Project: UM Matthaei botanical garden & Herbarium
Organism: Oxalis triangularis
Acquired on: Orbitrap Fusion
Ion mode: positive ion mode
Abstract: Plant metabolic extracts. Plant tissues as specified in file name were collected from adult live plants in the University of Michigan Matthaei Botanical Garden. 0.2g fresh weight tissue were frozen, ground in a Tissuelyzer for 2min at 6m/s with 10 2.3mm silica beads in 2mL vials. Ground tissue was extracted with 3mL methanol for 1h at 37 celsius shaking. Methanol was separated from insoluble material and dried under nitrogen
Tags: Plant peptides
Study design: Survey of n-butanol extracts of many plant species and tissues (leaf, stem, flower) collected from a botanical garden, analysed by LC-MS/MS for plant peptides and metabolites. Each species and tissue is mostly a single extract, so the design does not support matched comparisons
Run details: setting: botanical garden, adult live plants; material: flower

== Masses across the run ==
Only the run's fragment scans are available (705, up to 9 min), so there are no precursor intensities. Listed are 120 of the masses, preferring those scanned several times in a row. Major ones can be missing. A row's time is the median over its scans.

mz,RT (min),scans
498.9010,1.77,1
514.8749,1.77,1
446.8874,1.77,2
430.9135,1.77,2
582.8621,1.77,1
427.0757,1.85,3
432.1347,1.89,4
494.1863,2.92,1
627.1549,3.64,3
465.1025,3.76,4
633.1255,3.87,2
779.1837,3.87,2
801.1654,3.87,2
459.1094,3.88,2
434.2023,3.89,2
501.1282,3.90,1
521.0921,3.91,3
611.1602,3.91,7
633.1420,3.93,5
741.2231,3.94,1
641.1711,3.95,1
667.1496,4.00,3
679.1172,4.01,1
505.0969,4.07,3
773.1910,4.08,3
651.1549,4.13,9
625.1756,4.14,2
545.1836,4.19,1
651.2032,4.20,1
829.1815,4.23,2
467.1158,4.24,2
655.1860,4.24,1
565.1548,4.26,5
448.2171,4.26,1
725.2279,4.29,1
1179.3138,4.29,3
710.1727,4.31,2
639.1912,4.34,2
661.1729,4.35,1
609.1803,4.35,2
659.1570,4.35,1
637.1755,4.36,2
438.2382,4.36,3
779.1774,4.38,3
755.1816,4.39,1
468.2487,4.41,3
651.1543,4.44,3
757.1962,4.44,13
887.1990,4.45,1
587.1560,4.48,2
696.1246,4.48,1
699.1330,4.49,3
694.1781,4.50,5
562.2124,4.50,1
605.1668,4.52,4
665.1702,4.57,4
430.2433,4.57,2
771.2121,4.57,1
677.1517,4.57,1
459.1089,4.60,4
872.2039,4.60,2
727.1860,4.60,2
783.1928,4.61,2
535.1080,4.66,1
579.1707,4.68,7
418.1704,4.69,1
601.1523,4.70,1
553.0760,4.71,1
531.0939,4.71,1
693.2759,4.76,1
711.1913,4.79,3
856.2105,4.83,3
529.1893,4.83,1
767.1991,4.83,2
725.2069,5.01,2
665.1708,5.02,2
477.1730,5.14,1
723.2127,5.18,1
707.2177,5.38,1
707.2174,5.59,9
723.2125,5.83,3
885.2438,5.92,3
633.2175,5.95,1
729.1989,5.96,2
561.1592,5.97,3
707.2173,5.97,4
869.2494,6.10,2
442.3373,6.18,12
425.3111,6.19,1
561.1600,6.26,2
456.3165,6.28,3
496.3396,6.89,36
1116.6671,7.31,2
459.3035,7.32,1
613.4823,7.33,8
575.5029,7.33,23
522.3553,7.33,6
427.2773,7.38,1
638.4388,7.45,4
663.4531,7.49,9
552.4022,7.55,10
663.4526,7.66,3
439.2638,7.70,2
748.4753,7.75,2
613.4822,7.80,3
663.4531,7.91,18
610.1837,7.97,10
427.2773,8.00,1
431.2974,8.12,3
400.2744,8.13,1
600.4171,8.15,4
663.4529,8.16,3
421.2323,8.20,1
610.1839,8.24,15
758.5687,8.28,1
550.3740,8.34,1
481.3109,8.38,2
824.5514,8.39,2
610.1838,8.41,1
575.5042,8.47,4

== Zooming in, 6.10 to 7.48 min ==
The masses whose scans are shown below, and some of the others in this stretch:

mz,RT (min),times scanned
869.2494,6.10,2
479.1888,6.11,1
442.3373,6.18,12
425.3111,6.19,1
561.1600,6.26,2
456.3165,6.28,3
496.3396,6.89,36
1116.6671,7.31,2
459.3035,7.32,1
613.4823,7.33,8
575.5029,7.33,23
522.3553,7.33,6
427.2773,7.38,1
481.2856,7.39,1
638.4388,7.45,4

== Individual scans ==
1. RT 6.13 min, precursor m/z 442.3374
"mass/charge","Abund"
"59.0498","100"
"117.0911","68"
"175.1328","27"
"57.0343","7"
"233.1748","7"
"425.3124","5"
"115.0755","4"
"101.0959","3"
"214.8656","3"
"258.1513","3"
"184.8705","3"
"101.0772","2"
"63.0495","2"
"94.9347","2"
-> [M+NH4]+ of C21H44O8, probably PPG (7), CC(O)COC(C)COC(C)COC(C)COC(C)COC(C)COC(C)CO. Estimated probability 0.86.
Peaks:
- 425.3124 = C21H45O8+ loss of NH3
- 233.1748 = C12H25O4+
- 175.1328 = C9H19O3+
- 117.0911 = C6H13O2+
- 115.0755 = C6H11O2+
- 59.0498 = C3H7O+
- 57.0343 = C3H5O+
Chance of each structure for C21H44O8 [M+NH4]+:
- PPG (7), CC(O)COC(C)COC(C)COC(C)COC(C)COC(C)COC(C)CO, p=86%
- CC(O)COCC(C)OCC(C)OCC(C)OCC(C)OCC(C)OCC(C)O, p=3%
- not listed, p=11%

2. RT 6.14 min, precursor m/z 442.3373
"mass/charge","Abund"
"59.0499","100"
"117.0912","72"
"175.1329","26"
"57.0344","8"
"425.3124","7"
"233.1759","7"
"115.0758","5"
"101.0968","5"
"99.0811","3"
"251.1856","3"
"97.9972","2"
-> [M+NH4]+ of C21H44O8, probably PPG (7), CC(O)COC(C)COC(C)COC(C)COC(C)COC(C)COC(C)CO. Estimated probability 0.86.
Peaks:
- 425.3124 = C21H45O8+ loss of NH3
- 233.1759 = C12H25O4+
- 175.1329 = C9H19O3+
- 117.0912 = C6H13O2+
- 115.0758 = C6H11O2+
- 101.0968 = C6H13O+
- 59.0499 = C3H7O+
- 57.0344 = C3H5O+
Chance of each structure for C21H44O8 [M+NH4]+:
- PPG (7), CC(O)COC(C)COC(C)COC(C)COC(C)COC(C)COC(C)CO, p=86%
- CC(O)COCC(C)OCC(C)OCC(C)OCC(C)OCC(C)OCC(C)O, p=3%
- not listed, p=11%

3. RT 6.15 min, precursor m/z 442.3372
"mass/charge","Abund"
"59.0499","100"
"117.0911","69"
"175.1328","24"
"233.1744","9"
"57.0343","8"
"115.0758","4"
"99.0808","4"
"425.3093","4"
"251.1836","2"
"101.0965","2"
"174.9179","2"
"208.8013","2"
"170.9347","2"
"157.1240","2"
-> [M+NH4]+ of C21H44O8, probably PPG (7), CC(O)COC(C)COC(C)COC(C)COC(C)COC(C)COC(C)CO. Estimated probability 0.86. Class: Organooxygen compounds.
Peaks:
- 233.1744 = C12H25O4+
- 175.1328 = C9H19O3+
- 117.0911 = C6H13O2+
- 115.0758 = C6H11O2+
- 59.0499 = C3H7O+
- 57.0343 = C3H5O+
Chance of each structure for C21H44O8 [M+NH4]+:
- PPG (7), CC(O)COC(C)COC(C)COC(C)COC(C)COC(C)COC(C)CO, p=86%
- CC(O)COCC(C)OCC(C)OCC(C)OCC(C)OCC(C)OCC(C)O, p=3%
- not listed, p=11%

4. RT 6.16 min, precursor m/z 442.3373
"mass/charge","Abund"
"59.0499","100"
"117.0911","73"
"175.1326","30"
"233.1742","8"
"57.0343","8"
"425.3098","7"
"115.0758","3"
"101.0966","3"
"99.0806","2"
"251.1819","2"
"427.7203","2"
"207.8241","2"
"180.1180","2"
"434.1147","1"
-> [M+NH4]+ of C21H44O8, probably PPG (7), CC(O)COC(C)COC(C)COC(C)COC(C)COC(C)COC(C)CO. Estimated probability 0.86.
Peaks:
- 425.3098 = C21H45O8+ loss of NH3
- 233.1742 = C12H25O4+
- 175.1326 = C9H19O3+
- 117.0911 = C6H13O2+
- 59.0499 = C3H7O+
- 57.0343 = C3H5O+
Chance of each structure for C21H44O8 [M+NH4]+:
- PPG (7), CC(O)COC(C)COC(C)COC(C)COC(C)COC(C)COC(C)CO, p=86%
- CC(O)COCC(C)OCC(C)OCC(C)OCC(C)OCC(C)OCC(C)O, p=3%
- not listed, p=11%

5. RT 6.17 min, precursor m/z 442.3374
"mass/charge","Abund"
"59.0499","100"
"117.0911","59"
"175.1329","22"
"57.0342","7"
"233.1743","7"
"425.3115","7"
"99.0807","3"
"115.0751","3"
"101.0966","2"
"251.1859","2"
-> [M+NH4]+ of C21H44O8, probably PPG (7), CC(O)COC(C)COC(C)COC(C)COC(C)COC(C)COC(C)CO. Estimated probability 0.86.
Peaks:
- 425.3115 = C21H45O8+ loss of NH3
- 233.1743 = C12H25O4+
- 175.1329 = C9H19O3+
- 117.0911 = C6H13O2+
- 59.0499 = C3H7O+
- 57.0342 = C3H5O+
Chance of each structure for C21H44O8 [M+NH4]+:
- PPG (7), CC(O)COC(C)COC(C)COC(C)COC(C)COC(C)COC(C)CO, p=86%
- CC(O)COCC(C)OCC(C)OCC(C)OCC(C)OCC(C)OCC(C)O, p=3%
- not listed, p=11%

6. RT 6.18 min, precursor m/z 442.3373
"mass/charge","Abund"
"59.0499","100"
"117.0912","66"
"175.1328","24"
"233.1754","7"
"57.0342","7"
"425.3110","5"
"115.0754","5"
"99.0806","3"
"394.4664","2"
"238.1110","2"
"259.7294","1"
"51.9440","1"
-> [M+NH4]+ of C21H44O8, probably PPG (7), CC(O)COC(C)COC(C)COC(C)COC(C)COC(C)COC(C)CO. Estimated probability 0.86.
Peaks:
- 425.3110 = C21H45O8+ loss of NH3
- 233.1754 = C12H25O4+
- 175.1328 = C9H19O3+
- 117.0912 = C6H13O2+
- 115.0754 = C6H11O2+
- 59.0499 = C3H7O+
- 57.0342 = C3H5O+
Chance of each structure for C21H44O8 [M+NH4]+:
- PPG (7), CC(O)COC(C)COC(C)COC(C)COC(C)COC(C)COC(C)CO, p=86%
- CC(O)COCC(C)OCC(C)OCC(C)OCC(C)OCC(C)OCC(C)O, p=3%
- not listed, p=11%

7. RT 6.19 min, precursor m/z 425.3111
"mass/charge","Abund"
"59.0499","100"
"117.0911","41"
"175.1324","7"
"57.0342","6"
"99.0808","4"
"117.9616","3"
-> Elutes with scan 1, and together they fit one molecule, C21H44O8, as [M+NH4]+ there and [M+H]+ here. C21H44O8, seen as [M+H]+; assigned to PPG (7), CC(O)COC(C)COC(C)COC(C)COC(C)COC(C)COC(C)CO. Estimated probability 0.97.
Peaks:
- 175.1324 = C9H19O3+
- 117.0911 = C6H13O2+
- 59.0499 = C3H7O+
- 57.0342 = C3H5O+
Chance of each structure for C21H44O8 [M+H]+:
- PPG (7), CC(O)COC(C)COC(C)COC(C)COC(C)COC(C)COC(C)CO, p=97%
- not listed, p=3%

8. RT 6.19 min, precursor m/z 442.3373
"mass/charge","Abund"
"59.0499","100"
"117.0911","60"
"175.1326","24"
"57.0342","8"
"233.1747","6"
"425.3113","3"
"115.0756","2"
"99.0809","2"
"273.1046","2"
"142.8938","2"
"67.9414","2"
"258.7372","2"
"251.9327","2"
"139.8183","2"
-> [M+NH4]+ of C21H44O8, probably PPG (7), CC(O)COC(C)COC(C)COC(C)COC(C)COC(C)COC(C)CO. Estimated probability 0.86. Class: Organooxygen compounds.
Peaks:
- 233.1747 = C12H25O4+
- 175.1326 = C9H19O3+
- 117.0911 = C6H13O2+
- 59.0499 = C3H7O+
- 57.0342 = C3H5O+
Chance of each structure for C21H44O8 [M+NH4]+:
- PPG (7), CC(O)COC(C)COC(C)COC(C)COC(C)COC(C)COC(C)CO, p=86%
- CC(O)COCC(C)OCC(C)OCC(C)OCC(C)OCC(C)OCC(C)O, p=3%
- not listed, p=11%

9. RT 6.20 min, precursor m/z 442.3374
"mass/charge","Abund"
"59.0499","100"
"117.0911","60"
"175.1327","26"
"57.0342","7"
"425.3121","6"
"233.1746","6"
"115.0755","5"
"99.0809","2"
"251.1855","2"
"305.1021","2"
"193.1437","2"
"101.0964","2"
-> [M+NH4]+ of C21H44O8, probably PPG (7), CC(O)COC(C)COC(C)COC(C)COC(C)COC(C)COC(C)CO. Estimated probability 0.86.
Peaks:
- 425.3121 = C21H45O8+ loss of NH3
- 233.1746 = C12H25O4+
- 175.1327 = C9H19O3+
- 117.0911 = C6H13O2+
- 115.0755 = C6H11O2+
- 59.0499 = C3H7O+
- 57.0342 = C3H5O+
Chance of each structure for C21H44O8 [M+NH4]+:
- PPG (7), CC(O)COC(C)COC(C)COC(C)COC(C)COC(C)COC(C)CO, p=86%
- CC(O)COCC(C)OCC(C)OCC(C)OCC(C)OCC(C)OCC(C)O, p=3%
- not listed, p=11%

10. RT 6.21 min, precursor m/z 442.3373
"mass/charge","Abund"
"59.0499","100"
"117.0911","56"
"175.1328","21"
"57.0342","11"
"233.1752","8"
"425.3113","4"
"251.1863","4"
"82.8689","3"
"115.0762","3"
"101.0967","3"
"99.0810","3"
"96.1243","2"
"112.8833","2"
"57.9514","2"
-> [M+NH4]+ of C21H44O8, probably PPG (7), CC(O)COC(C)COC(C)COC(C)COC(C)COC(C)COC(C)CO. Estimated probability 0.86.
Peaks:
- 233.1752 = C12H25O4+
- 175.1328 = C9H19O3+
- 117.0911 = C6H13O2+
- 59.0499 = C3H7O+
- 57.0342 = C3H5O+
Chance of each structure for C21H44O8 [M+NH4]+:
- PPG (7), CC(O)COC(C)COC(C)COC(C)COC(C)COC(C)COC(C)CO, p=86%
- CC(O)COCC(C)OCC(C)OCC(C)OCC(C)OCC(C)OCC(C)O, p=3%
- not listed, p=11%

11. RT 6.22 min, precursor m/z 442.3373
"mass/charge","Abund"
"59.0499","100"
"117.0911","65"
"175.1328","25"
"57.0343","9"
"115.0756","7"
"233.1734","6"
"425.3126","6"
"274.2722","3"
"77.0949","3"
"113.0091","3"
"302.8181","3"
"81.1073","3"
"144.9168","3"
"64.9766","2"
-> [M+NH4]+ of C21H44O8, probably PPG (7), CC(O)COC(C)COC(C)COC(C)COC(C)COC(C)COC(C)CO. Estimated probability 0.85.
Peaks:
- 425.3126 = C21H45O8+ loss of NH3
- 175.1328 = C9H19O3+
- 117.0911 = C6H13O2+
- 115.0756 = C6H11O2+
- 59.0499 = C3H7O+
- 57.0343 = C3H5O+
Chance of each structure for C21H44O8 [M+NH4]+:
- PPG (7), CC(O)COC(C)COC(C)COC(C)COC(C)COC(C)COC(C)CO, p=85%
- CC(O)COCC(C)OCC(C)OCC(C)OCC(C)OCC(C)OCC(C)O, p=3%
- not listed, p=12%

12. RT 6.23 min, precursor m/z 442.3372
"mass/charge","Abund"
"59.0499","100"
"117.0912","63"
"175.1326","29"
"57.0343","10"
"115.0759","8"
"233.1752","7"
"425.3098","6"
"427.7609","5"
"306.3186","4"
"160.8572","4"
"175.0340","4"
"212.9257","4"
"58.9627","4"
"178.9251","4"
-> [M+NH4]+ of C21H44O8, probably PPG (7), CC(O)COC(C)COC(C)COC(C)COC(C)COC(C)COC(C)CO. Estimated probability 0.85.
Peaks:
- 425.3098 = C21H45O8+ loss of NH3
- 233.1752 = C12H25O4+
- 175.1326 = C9H19O3+
- 117.0912 = C6H13O2+
- 115.0759 = C6H11O2+
- 59.0499 = C3H7O+
- 57.0343 = C3H5O+
Chance of each structure for C21H44O8 [M+NH4]+:
- PPG (7), CC(O)COC(C)COC(C)COC(C)COC(C)COC(C)COC(C)CO, p=85%
- CC(O)COCC(C)OCC(C)OCC(C)OCC(C)OCC(C)OCC(C)O, p=3%
- not listed, p=12%

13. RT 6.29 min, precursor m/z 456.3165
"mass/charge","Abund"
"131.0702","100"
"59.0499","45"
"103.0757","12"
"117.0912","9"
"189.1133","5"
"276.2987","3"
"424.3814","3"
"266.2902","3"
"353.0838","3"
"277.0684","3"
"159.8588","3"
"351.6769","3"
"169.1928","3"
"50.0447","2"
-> C21H46NO9+; most likely C21H42O9 as [M+NH4]+. No structure assigned. Estimated probability 0.98.
Peaks:
- 189.1133 = C9H17O4+
- 131.0702 = C6H11O3+
- 117.0912 = C6H13O2+
- 103.0757 = C5H11O2+
- 59.0499 = C3H7O+
Chance of each structure for C21H42O9 [M+NH4]+:
- CC(O)COC(C)COC(C)COC(C)COC(C)COC(C)COC(C)C(=O)O (in silico), p=15%
- CC(O)COC(C)COC(C)COC(C)COC(C)COC(C)COCCC(=O)O, p=5%
- not listed, p=80%

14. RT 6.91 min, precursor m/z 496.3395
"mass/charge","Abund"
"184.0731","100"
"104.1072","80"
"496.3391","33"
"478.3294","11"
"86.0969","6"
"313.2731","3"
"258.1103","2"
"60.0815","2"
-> Fragments are those of a lysophosphatidylcholine. Mass fits LPC 16:0, C24H50NO7P, as [M+H]+. Branching and the place of the chain on the backbone are not determined.
Peaks:
- 496.3391 = C24H51NO7P+ precursor
- 478.3294 = C24H49NO6P+ loss of H2O
- 184.0731 = C5H15NO4P+
- 104.1072 = C5H14NO+
- 86.0969 = C5H12N+

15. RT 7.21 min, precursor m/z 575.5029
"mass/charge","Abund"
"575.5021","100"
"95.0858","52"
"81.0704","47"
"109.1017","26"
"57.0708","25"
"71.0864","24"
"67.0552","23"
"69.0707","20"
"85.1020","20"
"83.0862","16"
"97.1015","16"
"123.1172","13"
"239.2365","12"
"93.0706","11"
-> C37H67O4+; most likely C37H68O5 as [M+H-H2O]+. No structure assigned. Estimated probability 0.80.
Peaks:
- 575.5021 = C37H67O4+ precursor
- 239.2365 = C16H31O+
- 123.1172 = C9H15+
- 109.1017 = C8H13+
- 97.1015 = C7H13+
- 95.0858 = C7H11+
- 93.0706 = C7H9+
- 85.1020 = C6H13+
- 83.0862 = C6H11+
- 81.0704 = C6H9+
- 71.0864 = C5H11+
- 69.0707 = C5H9+
- 67.0552 = C5H7+
- 57.0708 = C4H9+

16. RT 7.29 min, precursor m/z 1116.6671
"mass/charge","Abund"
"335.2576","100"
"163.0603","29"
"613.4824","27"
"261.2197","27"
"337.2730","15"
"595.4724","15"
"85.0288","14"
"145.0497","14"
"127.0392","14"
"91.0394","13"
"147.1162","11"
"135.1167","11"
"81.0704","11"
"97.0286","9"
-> By mass alone: 147.1162 C11H15+, 135.1167 C10H15+, 127.0392 C6H7O3+, 97.0286 C5H5O2+, 91.0394 C3H7O3+, 85.0288 C4H5O2+, 81.0704 C6H9+.

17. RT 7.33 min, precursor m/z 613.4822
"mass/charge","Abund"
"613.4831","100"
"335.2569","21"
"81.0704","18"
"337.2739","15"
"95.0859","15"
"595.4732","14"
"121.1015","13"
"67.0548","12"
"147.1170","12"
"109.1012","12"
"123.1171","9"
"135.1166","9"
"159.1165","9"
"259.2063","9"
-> The ion is C39H65O5+. Estimated probability 1.00.
Peaks:
- 613.4831 = C39H65O5+ precursor
- 595.4732 = C39H63O4+ loss of H2O
- 337.2739 = C21H37O3+
- 335.2569 = C21H35O3+
- 259.2063 = C18H27O+
- 159.1165 = C12H15+
- 147.1170 = C11H15+
- 135.1166 = C10H15+
- 123.1171 = C9H15+
- 121.1015 = C9H13+
- 109.1012 = C8H13+
- 95.0859 = C7H11+
- 81.0704 = C6H9+
- 67.0548 = C5H7+

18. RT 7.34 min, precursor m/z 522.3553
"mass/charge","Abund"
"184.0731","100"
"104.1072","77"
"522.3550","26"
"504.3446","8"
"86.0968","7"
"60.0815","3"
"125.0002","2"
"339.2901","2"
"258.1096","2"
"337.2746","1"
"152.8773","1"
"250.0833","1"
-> LPC 18:1, C26H52NO7P, [M+H]+; lysophosphatidylcholine by its class-specific fragments.
Peaks:
- 522.3550 = C26H53NO7P+ precursor
- 504.3446 = C26H51NO6P+ loss of H2O
- 184.0731 = C5H15NO4P+
- 104.1072 = C5H14NO+
- 86.0968 = C5H12N+

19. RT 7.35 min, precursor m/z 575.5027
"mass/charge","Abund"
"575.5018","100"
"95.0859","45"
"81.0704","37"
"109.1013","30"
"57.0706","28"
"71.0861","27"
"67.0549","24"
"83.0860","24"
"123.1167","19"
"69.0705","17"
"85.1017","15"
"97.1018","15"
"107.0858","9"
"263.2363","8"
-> C37H67O4+; most likely C37H68O5 as [M+H-H2O]+. No structure assigned. Estimated probability 0.94. Class: Glycerolipids.
Peaks:
- 575.5018 = C37H67O4+ precursor
- 263.2363 = C18H31O+
- 123.1167 = C9H15+
- 109.1013 = C8H13+
- 107.0858 = C8H11+
- 97.1018 = C7H13+
- 95.0859 = C7H11+
- 85.1017 = C6H13+
- 83.0860 = C6H11+
- 81.0704 = C6H9+
- 71.0861 = C5H11+
- 69.0705 = C5H9+
- 67.0549 = C5H7+
- 57.0706 = C4H9+

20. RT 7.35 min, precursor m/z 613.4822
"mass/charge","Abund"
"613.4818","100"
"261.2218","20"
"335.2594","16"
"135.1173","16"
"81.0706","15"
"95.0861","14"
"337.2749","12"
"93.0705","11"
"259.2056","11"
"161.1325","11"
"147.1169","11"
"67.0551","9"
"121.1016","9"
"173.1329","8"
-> The ion is C39H65O5+. Estimated probability 1.00.
Peaks:
- 613.4818 = C39H65O5+ precursor
- 337.2749 = C21H37O3+
- 335.2594 = C21H35O3+
- 261.2218 = C18H29O+
- 259.2056 = C18H27O+
- 173.1329 = C13H17+
- 161.1325 = C12H17+
- 147.1169 = C11H15+
- 135.1173 = C10H15+
- 121.1016 = C9H13+
- 95.0861 = C7H11+
- 93.0705 = C7H9+
- 81.0706 = C6H9+
- 67.0551 = C5H7+

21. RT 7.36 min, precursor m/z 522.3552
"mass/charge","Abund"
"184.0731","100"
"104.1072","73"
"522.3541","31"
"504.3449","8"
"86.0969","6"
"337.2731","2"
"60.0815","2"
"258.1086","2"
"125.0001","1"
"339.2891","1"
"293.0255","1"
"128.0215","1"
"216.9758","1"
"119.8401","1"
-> [M+H]+ of LPC 18:1, C26H52NO7P (rule-based lipid annotation). Double-bond position and branching are not determined.
Peaks:
- 522.3541 = C26H53NO7P+ precursor
- 504.3449 = C26H51NO6P+ loss of H2O
- 184.0731 = C5H15NO4P+
- 104.1072 = C5H14NO+
- 86.0969 = C5H12N+

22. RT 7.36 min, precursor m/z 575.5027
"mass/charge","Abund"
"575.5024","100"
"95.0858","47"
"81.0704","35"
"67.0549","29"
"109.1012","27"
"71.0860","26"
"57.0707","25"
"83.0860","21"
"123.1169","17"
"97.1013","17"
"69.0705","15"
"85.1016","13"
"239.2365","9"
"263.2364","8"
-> C37H67O4+; most likely C37H68O5 as [M+H-H2O]+. No structure assigned. Estimated probability 0.95. Class: Glycerolipids.
Peaks:
- 575.5024 = C37H67O4+ precursor
- 263.2364 = C18H31O+
- 239.2365 = C16H31O+
- 123.1169 = C9H15+
- 109.1012 = C8H13+
- 97.1013 = C7H13+
- 95.0858 = C7H11+
- 85.1016 = C6H13+
- 83.0860 = C6H11+
- 81.0704 = C6H9+
- 71.0860 = C5H11+
- 69.0705 = C5H9+
- 67.0549 = C5H7+
- 57.0707 = C4H9+

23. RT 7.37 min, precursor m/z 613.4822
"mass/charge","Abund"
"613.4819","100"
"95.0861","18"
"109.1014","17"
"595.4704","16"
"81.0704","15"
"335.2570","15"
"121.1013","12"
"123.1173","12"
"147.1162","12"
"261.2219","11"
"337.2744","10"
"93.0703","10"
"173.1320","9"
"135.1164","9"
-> The ion is C39H65O5+. Estimated probability 1.00.
Peaks:
- 613.4819 = C39H65O5+ precursor
- 595.4704 = C39H63O4+ loss of H2O
- 337.2744 = C21H37O3+
- 335.2570 = C21H35O3+
- 261.2219 = C18H29O+
- 173.1320 = C13H17+
- 147.1162 = C11H15+
- 135.1164 = C10H15+
- 123.1173 = C9H15+
- 121.1013 = C9H13+
- 109.1014 = C8H13+
- 95.0861 = C7H11+
- 93.0703 = C7H9+
- 81.0704 = C6H9+

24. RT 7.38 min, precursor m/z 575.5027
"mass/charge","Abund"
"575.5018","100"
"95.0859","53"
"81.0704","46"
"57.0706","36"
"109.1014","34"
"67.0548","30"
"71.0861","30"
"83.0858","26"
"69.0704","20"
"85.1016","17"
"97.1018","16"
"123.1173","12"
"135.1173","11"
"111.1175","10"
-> C37H67O4+; most likely C37H68O5 as [M+H-H2O]+. No structure assigned. Estimated probability 0.94.
Peaks:
- 575.5018 = C37H67O4+ precursor
- 135.1173 = C10H15+
- 123.1173 = C9H15+
- 111.1175 = C8H15+
- 109.1014 = C8H13+
- 97.1018 = C7H13+
- 95.0859 = C7H11+
- 85.1016 = C6H13+
- 83.0858 = C6H11+
- 81.0704 = C6H9+
- 71.0861 = C5H11+
- 69.0704 = C5H9+
- 67.0548 = C5H7+
- 57.0706 = C4H9+

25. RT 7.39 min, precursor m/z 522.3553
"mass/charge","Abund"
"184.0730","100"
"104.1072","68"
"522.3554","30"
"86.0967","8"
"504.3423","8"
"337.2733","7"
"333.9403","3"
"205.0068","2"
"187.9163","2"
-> lysophosphatidylcholine; LPC 18:1; C26H52NO7P; [M+H]+.
Peaks:
- 522.3554 = C26H53NO7P+ precursor
- 337.2733 = C21H37O3+
- 184.0730 = C5H15NO4P+
- 104.1072 = C5H14NO+
- 86.0967 = C5H12N+

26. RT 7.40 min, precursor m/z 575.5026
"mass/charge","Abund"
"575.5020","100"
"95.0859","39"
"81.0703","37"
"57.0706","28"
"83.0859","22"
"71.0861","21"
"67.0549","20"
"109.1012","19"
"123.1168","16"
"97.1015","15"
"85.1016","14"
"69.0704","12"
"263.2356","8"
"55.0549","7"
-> C37H67O4+; most likely C37H68O5 as [M+H-H2O]+. No structure assigned. Estimated probability 0.95. Class: Glycerolipids.
Peaks:
- 575.5020 = C37H67O4+ precursor
- 123.1168 = C9H15+
- 109.1012 = C8H13+
- 97.1015 = C7H13+
- 95.0859 = C7H11+
- 85.1016 = C6H13+
- 83.0859 = C6H11+
- 81.0703 = C6H9+
- 71.0861 = C5H11+
- 69.0704 = C5H9+
- 67.0549 = C5H7+
- 57.0706 = C4H9+
- 55.0549 = C4H7+

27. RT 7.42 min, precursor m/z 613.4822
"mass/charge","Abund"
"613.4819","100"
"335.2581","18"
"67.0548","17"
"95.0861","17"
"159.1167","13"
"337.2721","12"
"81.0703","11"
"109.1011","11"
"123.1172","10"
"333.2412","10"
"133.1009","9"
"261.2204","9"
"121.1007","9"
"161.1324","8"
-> C39H65O5+; most likely C39H64O5 as [M+H]+. No structure assigned. Estimated probability 0.99.
Peaks:
- 613.4819 = C39H65O5+ precursor
- 335.2581 = C21H35O3+
- 333.2412 = C21H33O3+
- 261.2204 = C18H29O+
- 161.1324 = C12H17+
- 159.1167 = C12H15+
- 133.1009 = C10H13+
- 123.1172 = C9H15+
- 121.1007 = C9H13+
- 109.1011 = C8H13+
- 95.0861 = C7H11+
- 81.0703 = C6H9+
- 67.0548 = C5H7+

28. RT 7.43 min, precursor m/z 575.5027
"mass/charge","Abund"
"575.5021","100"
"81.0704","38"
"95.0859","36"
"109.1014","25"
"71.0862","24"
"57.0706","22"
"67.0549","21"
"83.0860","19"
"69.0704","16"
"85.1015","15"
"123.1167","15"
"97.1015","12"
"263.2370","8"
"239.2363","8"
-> C37H67O4+; most likely C37H68O5 as [M+H-H2O]+. No structure assigned. Estimated probability 0.94.
Peaks:
- 575.5021 = C37H67O4+ precursor
- 263.2370 = C18H31O+
- 239.2363 = C16H31O+
- 123.1167 = C9H15+
- 109.1014 = C8H13+
- 97.1015 = C7H13+
- 95.0859 = C7H11+
- 85.1015 = C6H13+
- 83.0860 = C6H11+
- 81.0704 = C6H9+
- 71.0862 = C5H11+
- 69.0704 = C5H9+
- 67.0549 = C5H7+
- 57.0706 = C4H9+

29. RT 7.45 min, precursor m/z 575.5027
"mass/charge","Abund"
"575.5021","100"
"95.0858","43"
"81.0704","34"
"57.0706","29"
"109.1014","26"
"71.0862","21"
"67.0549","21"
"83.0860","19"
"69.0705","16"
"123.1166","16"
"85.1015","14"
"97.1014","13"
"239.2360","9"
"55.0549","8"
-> C37H67O4+; most likely C37H68O5 as [M+H-H2O]+. No structure assigned. Estimated probability 0.95.
Peaks:
- 575.5021 = C37H67O4+ precursor
- 239.2360 = C16H31O+
- 123.1166 = C9H15+
- 109.1014 = C8H13+
- 97.1014 = C7H13+
- 95.0858 = C7H11+
- 85.1015 = C6H13+
- 83.0860 = C6H11+
- 81.0704 = C6H9+
- 71.0862 = C5H11+
- 69.0705 = C5H9+
- 67.0549 = C5H7+
- 57.0706 = C4H9+
- 55.0549 = C4H7+

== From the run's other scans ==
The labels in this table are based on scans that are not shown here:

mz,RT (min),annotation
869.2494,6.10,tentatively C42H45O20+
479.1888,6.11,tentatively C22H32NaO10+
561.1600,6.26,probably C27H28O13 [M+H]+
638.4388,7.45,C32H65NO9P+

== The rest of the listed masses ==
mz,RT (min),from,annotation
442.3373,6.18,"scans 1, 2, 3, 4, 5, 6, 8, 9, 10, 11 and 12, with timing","probably [M+NH4]+ of the molecule that gives 425.3111 (PPG (7)), usually a lab contaminant"
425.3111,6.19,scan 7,"PPG (7), C21H44O8 [M+H]+, usually a lab contaminant"
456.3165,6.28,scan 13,probably C21H42O9 [M+NH4]+
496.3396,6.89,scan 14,"LPC 16:0, C24H50NO7P [M+H]+"
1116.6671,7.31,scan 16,no label
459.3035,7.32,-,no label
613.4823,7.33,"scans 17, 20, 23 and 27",probably C39H64O5 [M+H]+
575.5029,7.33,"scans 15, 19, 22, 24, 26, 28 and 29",probably C37H68O5 [M+H-H2O]+
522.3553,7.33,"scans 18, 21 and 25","LPC 18:1, C26H52NO7P [M+H]+"
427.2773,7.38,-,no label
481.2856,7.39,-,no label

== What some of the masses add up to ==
- At 6.19 min, 2 masses probably come from one molecule, PPG (7) (C21H44O8), usually a lab contaminant: 425.3111 [M+H]+ and 442.3373 [M+NH4]+.